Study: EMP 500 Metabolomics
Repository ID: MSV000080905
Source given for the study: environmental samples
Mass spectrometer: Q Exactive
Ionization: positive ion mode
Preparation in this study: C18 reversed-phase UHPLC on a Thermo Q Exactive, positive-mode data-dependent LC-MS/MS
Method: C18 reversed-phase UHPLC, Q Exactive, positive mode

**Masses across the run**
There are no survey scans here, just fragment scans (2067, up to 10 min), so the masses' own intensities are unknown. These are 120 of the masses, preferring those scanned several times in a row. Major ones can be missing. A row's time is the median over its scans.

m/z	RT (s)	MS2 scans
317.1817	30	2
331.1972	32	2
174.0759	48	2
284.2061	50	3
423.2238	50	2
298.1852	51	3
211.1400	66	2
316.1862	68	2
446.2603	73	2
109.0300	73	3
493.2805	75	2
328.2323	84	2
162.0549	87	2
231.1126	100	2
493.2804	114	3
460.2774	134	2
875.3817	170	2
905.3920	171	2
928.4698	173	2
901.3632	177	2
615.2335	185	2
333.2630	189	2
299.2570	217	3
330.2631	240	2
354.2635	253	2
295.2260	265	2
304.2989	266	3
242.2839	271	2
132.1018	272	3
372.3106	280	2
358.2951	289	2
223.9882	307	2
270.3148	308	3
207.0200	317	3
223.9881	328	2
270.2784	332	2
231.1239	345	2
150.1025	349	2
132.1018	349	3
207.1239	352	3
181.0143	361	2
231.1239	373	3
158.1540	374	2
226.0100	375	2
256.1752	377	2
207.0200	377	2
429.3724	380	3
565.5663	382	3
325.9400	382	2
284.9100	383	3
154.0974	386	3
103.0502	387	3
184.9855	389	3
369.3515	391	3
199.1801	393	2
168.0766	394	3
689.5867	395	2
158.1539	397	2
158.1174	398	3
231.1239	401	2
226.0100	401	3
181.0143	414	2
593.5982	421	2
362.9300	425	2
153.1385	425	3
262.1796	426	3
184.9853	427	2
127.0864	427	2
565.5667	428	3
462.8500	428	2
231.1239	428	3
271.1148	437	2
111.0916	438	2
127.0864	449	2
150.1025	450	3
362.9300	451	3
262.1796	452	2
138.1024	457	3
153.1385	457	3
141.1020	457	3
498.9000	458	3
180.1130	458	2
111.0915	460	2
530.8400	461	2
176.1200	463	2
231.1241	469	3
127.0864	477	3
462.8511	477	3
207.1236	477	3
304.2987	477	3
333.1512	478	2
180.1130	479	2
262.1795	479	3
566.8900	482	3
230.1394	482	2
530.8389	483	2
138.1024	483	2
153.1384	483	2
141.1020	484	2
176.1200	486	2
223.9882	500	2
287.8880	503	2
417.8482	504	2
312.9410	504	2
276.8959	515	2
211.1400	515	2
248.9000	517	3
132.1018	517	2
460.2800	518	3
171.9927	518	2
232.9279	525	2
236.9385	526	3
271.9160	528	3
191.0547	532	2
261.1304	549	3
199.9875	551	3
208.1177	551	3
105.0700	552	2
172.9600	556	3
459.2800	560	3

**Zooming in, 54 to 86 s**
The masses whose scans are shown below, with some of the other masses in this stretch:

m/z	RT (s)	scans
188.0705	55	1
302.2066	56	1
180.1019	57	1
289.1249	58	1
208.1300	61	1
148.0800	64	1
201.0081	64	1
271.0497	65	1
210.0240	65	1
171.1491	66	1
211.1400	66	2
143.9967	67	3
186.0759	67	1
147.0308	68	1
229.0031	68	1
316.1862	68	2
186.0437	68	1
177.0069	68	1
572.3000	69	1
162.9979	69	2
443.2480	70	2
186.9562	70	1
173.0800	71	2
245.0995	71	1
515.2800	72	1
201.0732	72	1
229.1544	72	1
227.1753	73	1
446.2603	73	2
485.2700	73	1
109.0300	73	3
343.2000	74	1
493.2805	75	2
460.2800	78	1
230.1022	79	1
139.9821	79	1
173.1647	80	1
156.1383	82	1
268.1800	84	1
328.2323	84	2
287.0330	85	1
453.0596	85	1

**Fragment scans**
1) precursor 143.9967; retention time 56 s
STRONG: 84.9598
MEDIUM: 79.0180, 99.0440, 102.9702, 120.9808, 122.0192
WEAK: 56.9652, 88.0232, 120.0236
Likely inorganic or metal-containing ion. Estimated probability 0.80.

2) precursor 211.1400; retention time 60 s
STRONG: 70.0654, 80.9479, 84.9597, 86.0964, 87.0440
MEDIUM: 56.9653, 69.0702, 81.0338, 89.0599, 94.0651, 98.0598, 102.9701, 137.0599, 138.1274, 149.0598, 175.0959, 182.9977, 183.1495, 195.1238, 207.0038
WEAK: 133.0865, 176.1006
Fragments with one fitting formula: 138.1274 C9H16N+, 89.0599 C4H9O2+, 87.0440 C4H7O2+, 86.0964 C5H12N+, 70.0654 C4H8N+, 69.0702 C5H9+. Possible markers: 86.0964 (leucine or isoleucine immonium), 70.0654 (proline immonium). Formula candidates: C6H19N4O4+ 0.09. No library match.

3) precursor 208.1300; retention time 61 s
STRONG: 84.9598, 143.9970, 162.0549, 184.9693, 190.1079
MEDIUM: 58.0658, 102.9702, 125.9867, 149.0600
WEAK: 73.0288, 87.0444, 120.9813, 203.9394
Best ion formula, uncertain: C12H18NO2+. Much of the strong signal is not assigned to this ion.

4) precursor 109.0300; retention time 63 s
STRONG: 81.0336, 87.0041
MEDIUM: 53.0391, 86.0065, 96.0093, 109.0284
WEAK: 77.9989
C6H5O2+; most likely C6H4O2 as [M+H]+. No structure assigned. Much of the strong signal is not assigned to this ion.

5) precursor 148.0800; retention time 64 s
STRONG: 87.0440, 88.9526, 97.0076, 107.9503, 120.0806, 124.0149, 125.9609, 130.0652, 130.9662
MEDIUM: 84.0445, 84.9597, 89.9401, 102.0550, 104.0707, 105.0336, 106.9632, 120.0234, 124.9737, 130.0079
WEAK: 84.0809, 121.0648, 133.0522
Fragments with one fitting formula: 84.0809 C5H10N+. Formula: undetermined. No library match.

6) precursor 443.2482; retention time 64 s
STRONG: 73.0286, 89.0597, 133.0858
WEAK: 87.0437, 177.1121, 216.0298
C19H39O11+; most likely C19H38O11 as [M+H]+. No structure assigned. Estimated probability 0.76.
Ranked candidates for C19H38O11 [M+H]+: O=COCCOCCOCCOCCOCCOCCOCCOCCOCCO (in silico) 0.17; O=C(O)CCOCCOCCOCCOCCOCCOCCOCCOCCO 0.05; not listed 0.78
Annotated peaks: m/z 73.0286 C3H5O2+; m/z 87.0437 C4H7O2+; m/z 89.0597 C4H9O2+; m/z 133.0858 C6H13O3+; m/z 177.1121 C8H17O4+

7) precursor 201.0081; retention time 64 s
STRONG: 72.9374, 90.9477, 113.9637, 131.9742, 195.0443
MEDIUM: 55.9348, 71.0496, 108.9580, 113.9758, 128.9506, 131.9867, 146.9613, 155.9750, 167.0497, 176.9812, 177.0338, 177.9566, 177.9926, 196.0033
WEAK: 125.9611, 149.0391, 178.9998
Likely inorganic or metal-containing ion. Estimated probability 0.80.

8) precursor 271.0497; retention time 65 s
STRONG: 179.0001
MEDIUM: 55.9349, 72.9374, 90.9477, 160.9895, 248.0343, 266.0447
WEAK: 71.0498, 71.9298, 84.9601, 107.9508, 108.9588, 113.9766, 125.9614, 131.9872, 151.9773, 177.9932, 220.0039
Reads as iron adduct ion (FeC10H17NO4+). Estimated probability 0.86.

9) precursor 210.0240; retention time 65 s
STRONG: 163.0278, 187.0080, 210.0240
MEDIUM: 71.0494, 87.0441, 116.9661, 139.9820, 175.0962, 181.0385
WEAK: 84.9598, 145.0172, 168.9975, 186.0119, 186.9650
Formula: undetermined. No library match.

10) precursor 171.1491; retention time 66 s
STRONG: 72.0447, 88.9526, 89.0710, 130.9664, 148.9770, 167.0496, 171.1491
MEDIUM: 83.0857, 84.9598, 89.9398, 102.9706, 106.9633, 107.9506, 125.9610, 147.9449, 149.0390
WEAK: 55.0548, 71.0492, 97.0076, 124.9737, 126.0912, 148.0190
C9H19N2O+; most likely C9H18N2O as [M+H]+. No structure assigned. Much of the strong signal is not assigned to this ion.

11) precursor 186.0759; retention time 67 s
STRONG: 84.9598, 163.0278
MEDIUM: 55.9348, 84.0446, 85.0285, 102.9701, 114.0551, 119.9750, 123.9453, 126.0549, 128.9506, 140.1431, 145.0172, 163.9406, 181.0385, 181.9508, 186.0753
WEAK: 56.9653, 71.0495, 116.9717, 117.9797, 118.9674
Best ion formula, uncertain: C8H12NO4+. Much of the strong signal is not assigned to this ion.

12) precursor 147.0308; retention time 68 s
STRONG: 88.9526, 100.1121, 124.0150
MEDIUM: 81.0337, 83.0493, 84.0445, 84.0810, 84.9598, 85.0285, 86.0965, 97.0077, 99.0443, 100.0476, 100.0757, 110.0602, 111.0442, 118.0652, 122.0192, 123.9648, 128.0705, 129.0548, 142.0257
Fragments with one fitting formula: 99.0443 C5H7O2+, 85.0285 C4H5O2+, 84.0445 C4H6NO+, 83.0493 C5H7O+, 81.0337 C5H5O+. Formula: undetermined. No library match.

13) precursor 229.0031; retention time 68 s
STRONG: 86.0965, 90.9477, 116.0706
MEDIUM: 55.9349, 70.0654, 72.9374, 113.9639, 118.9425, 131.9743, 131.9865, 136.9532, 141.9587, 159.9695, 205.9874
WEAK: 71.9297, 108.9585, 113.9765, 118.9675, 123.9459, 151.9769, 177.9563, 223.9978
Likely inorganic or metal-containing ion. Estimated probability 0.80.

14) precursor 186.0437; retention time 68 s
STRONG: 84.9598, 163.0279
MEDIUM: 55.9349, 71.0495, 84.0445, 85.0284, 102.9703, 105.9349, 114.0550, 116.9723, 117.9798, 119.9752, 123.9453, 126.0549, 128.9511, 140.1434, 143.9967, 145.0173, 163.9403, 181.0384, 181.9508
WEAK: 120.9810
Reads as calcium adduct ion (CaC6H12NO3+). Estimated probability 0.58.

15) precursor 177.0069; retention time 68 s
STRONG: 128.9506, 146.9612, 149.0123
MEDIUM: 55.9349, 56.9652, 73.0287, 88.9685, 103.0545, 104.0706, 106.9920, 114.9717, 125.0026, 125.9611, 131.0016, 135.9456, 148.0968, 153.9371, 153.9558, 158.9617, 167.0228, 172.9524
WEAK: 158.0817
Reads as iron adduct ion (FeC2H9N4O2+). Estimated probability 0.91.

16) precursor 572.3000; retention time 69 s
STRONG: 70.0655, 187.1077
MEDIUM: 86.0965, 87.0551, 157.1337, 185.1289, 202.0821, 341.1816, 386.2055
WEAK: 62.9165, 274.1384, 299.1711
Fragments with one fitting formula: 157.1337 C8H17N2O+, 87.0551 C3H7N2O+, 86.0965 C5H12N+, 70.0655 C4H8N+. Possible markers: 70.0655 (proline immonium). Formula: undetermined. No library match.

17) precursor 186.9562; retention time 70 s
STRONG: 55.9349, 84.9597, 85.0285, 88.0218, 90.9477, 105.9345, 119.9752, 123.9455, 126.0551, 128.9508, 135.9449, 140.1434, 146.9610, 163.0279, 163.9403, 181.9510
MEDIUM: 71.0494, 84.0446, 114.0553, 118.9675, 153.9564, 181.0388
Likely inorganic or metal-containing ion. Estimated probability 0.80.

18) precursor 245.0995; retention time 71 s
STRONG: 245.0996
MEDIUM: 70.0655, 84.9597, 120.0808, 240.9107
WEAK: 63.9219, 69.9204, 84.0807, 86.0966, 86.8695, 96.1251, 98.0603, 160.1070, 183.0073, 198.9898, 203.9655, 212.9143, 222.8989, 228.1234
Fragments with one fitting formula: 120.0808 C8H10N+, 98.0603 C5H8NO+, 86.0966 C5H12N+, 84.0807 C5H10N+, 70.0655 C4H8N+. Possible markers: 120.0808 (phenylalanine immonium), 86.0966 (leucine or isoleucine immonium), 84.0807 (lysine or pipecolate immonium). Formula: undetermined. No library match.

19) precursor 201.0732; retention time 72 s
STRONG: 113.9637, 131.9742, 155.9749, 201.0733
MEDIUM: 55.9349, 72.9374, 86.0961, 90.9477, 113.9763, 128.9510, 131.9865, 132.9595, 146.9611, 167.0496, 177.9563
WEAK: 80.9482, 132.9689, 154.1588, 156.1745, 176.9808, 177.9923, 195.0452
Likely inorganic or metal-containing ion. A better scan would help confirm this. Estimated probability 0.78.

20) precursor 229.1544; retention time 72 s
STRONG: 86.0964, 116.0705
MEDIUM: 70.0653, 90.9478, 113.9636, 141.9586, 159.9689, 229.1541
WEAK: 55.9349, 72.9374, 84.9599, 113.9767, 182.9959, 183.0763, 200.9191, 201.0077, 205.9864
Tentatively H-Ile-Pro-OH, CCC(C)C(N)C(=O)N1CCCC1C(=O)O or a related isomer (C11H20N2O3, [M+H]+). Estimated probability 0.57. Likely class: Carboxylic acids and derivatives.
Ranked candidates for C11H20N2O3 [M+H]+: H-Ile-Pro-OH, CCC(C)C(N)C(=O)N1CCCC1C(=O)O 0.23; Leucylproline, CC(C)CC(N)C(=O)N1CCCC1C(=O)O 0.11; not listed 0.66
Annotated peaks: m/z 70.0653 C4H8N+; m/z 86.0964 C5H12N+; m/z 116.0705 C5H10NO2+; m/z 229.1541 C11H21N2O3+ (precursor)

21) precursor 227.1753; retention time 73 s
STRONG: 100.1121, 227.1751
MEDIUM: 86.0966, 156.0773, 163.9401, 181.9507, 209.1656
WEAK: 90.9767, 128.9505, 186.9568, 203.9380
Tentatively 1,8-diazacyclotetradecane-2,7-dione, O=C1CCCCC(=O)NCCCCCCN1 (C12H22N2O2, [M+H]+). A better scan would help confirm this. Estimated probability 0.59.
Ranked candidates for C12H22N2O2 [M+H]+: 1,8-diazacyclotetradecane-2,7-dione, O=C1CCCCC(=O)NCCCCCCN1 0.59; not listed 0.41
Annotated peaks: m/z 86.0966 C5H12N+; m/z 100.1121 C6H14N+; m/z 209.1656 C12H21N2O+; m/z 227.1751 C12H23N2O2+ (precursor)

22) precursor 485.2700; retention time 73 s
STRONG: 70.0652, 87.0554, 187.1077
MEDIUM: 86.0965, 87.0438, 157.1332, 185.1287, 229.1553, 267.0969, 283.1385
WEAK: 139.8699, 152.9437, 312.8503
C21H37N6O7+; most likely C21H36N6O7 as [M+H]+. No structure assigned. A better scan would help confirm this. Estimated probability 0.84.
Annotated peaks: m/z 70.0652 C4H8N+; m/z 86.0965 C5H12N+; m/z 87.0438 C4H7O2+; m/z 87.0554 C3H7N2O+; m/z 157.1332 C8H17N2O+; m/z 185.1287 C9H17N2O2+; m/z 187.1077 C8H15N2O3+; m/z 229.1553 C11H21N2O3+; m/z 267.0969 C12H15N2O5+; m/z 283.1385 C12H19N4O4+

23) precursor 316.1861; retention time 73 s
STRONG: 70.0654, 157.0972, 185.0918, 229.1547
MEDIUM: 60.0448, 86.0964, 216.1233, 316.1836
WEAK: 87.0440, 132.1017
Tentatively Ser-Pro-Ile, CCC(C)C(NC(=O)C1CCCN1C(=O)C(N)CO)C(=O)O or a related isomer (C14H25N3O5, [M+H]+). Estimated probability 0.55.
Annotated peaks: m/z 60.0448 C2H6NO+; m/z 70.0654 C4H8N+; m/z 86.0964 C5H12N+; m/z 87.0440 C4H7O2+; m/z 132.1017 C6H14NO2+; m/z 157.0972 C7H13N2O2+; m/z 185.0918 C8H13N2O3+; m/z 216.1233 C10H18NO4+; m/z 229.1547 C11H21N2O3+; m/z 316.1836 C14H26N3O5+ (precursor)

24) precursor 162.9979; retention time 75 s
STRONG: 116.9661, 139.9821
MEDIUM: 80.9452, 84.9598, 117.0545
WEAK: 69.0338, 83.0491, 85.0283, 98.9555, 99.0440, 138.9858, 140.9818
Likely inorganic or metal-containing ion. A better scan would help confirm this. Estimated probability 0.78.

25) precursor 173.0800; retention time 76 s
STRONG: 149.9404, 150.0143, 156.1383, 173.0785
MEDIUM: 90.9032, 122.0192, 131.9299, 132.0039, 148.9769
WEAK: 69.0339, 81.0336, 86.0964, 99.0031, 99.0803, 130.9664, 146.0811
Best ion formula, uncertain: C8H13O4+. A better scan would help confirm this. Much of the strong signal is not assigned to this ion.

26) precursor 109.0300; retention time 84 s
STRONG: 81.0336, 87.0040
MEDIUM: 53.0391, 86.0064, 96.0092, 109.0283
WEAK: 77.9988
C6H5O2+; most likely C6H4O2 as [M+H]+. No structure assigned. Much of the strong signal is not assigned to this ion.

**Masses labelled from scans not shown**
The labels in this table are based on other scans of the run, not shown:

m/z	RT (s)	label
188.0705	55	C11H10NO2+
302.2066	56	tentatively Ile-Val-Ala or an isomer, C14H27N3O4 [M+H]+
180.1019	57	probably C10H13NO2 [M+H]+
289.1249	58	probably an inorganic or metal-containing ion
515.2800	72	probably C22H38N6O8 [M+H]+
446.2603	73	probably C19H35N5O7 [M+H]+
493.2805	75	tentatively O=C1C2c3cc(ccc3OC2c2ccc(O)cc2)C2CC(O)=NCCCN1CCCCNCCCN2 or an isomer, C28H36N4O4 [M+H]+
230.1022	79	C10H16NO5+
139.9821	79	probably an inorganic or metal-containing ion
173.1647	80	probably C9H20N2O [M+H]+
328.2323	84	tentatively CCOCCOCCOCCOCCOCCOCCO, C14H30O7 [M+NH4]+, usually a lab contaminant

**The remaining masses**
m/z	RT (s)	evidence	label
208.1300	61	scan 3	tentatively C12H18NO2+ (the spectrum may be mixed)
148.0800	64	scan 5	unlabelled
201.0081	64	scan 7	probably an inorganic or metal-containing ion
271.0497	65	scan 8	probably an iron adduct ion
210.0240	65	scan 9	unlabelled
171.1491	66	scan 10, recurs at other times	probably C9H18N2O [M+H]+ (the spectrum may be mixed) (perhaps background, or a peak's tail)
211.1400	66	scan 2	unlabelled
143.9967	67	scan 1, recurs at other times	probably an inorganic or metal-containing ion (perhaps background, or a peak's tail)
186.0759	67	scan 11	tentatively C8H12NO4+ (the spectrum may be mixed)
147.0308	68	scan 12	unlabelled
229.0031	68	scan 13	probably an inorganic or metal-containing ion
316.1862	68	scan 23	tentatively Ser-Pro-Ile or an isomer, C14H25N3O5 [M+H]+
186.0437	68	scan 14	probably a calcium adduct ion
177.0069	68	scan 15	probably an iron adduct ion
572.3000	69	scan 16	unlabelled
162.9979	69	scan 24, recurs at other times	probably an inorganic or metal-containing ion (perhaps background, or a peak's tail)
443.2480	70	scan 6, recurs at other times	probably C19H38O11 [M+H]+ (perhaps background, or a peak's tail)
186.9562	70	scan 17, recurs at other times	probably an inorganic or metal-containing ion (perhaps background, or a peak's tail)
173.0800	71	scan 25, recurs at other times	tentatively C8H13O4+ (the spectrum may be mixed) (perhaps background, or a peak's tail)
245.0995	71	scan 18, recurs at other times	unlabelled (perhaps background, or a peak's tail)
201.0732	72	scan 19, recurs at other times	probably an inorganic or metal-containing ion (perhaps background, or a peak's tail)
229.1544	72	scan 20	tentatively H-Ile-Pro-OH or an isomer, C11H20N2O3 [M+H]+
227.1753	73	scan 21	tentatively 1,8-diazacyclotetradecane-2,7-dione, C12H22N2O2 [M+H]+, usually a lab contaminant
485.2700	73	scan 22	probably C21H36N6O7 [M+H]+
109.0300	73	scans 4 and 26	probably C6H4O2 [M+H]+ (the spectrum may be mixed)
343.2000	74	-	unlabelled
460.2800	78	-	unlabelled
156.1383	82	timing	probably [M+H-NH3]+ of the molecule that gives 173.1647 (C9H20N2O)
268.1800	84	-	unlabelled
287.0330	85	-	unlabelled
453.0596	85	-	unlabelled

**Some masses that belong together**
- At 80 s, 2 masses probably come from one molecule, C9H20N2O: 173.1647 [M+H]+ and 156.1383 [M+H-NH3]+.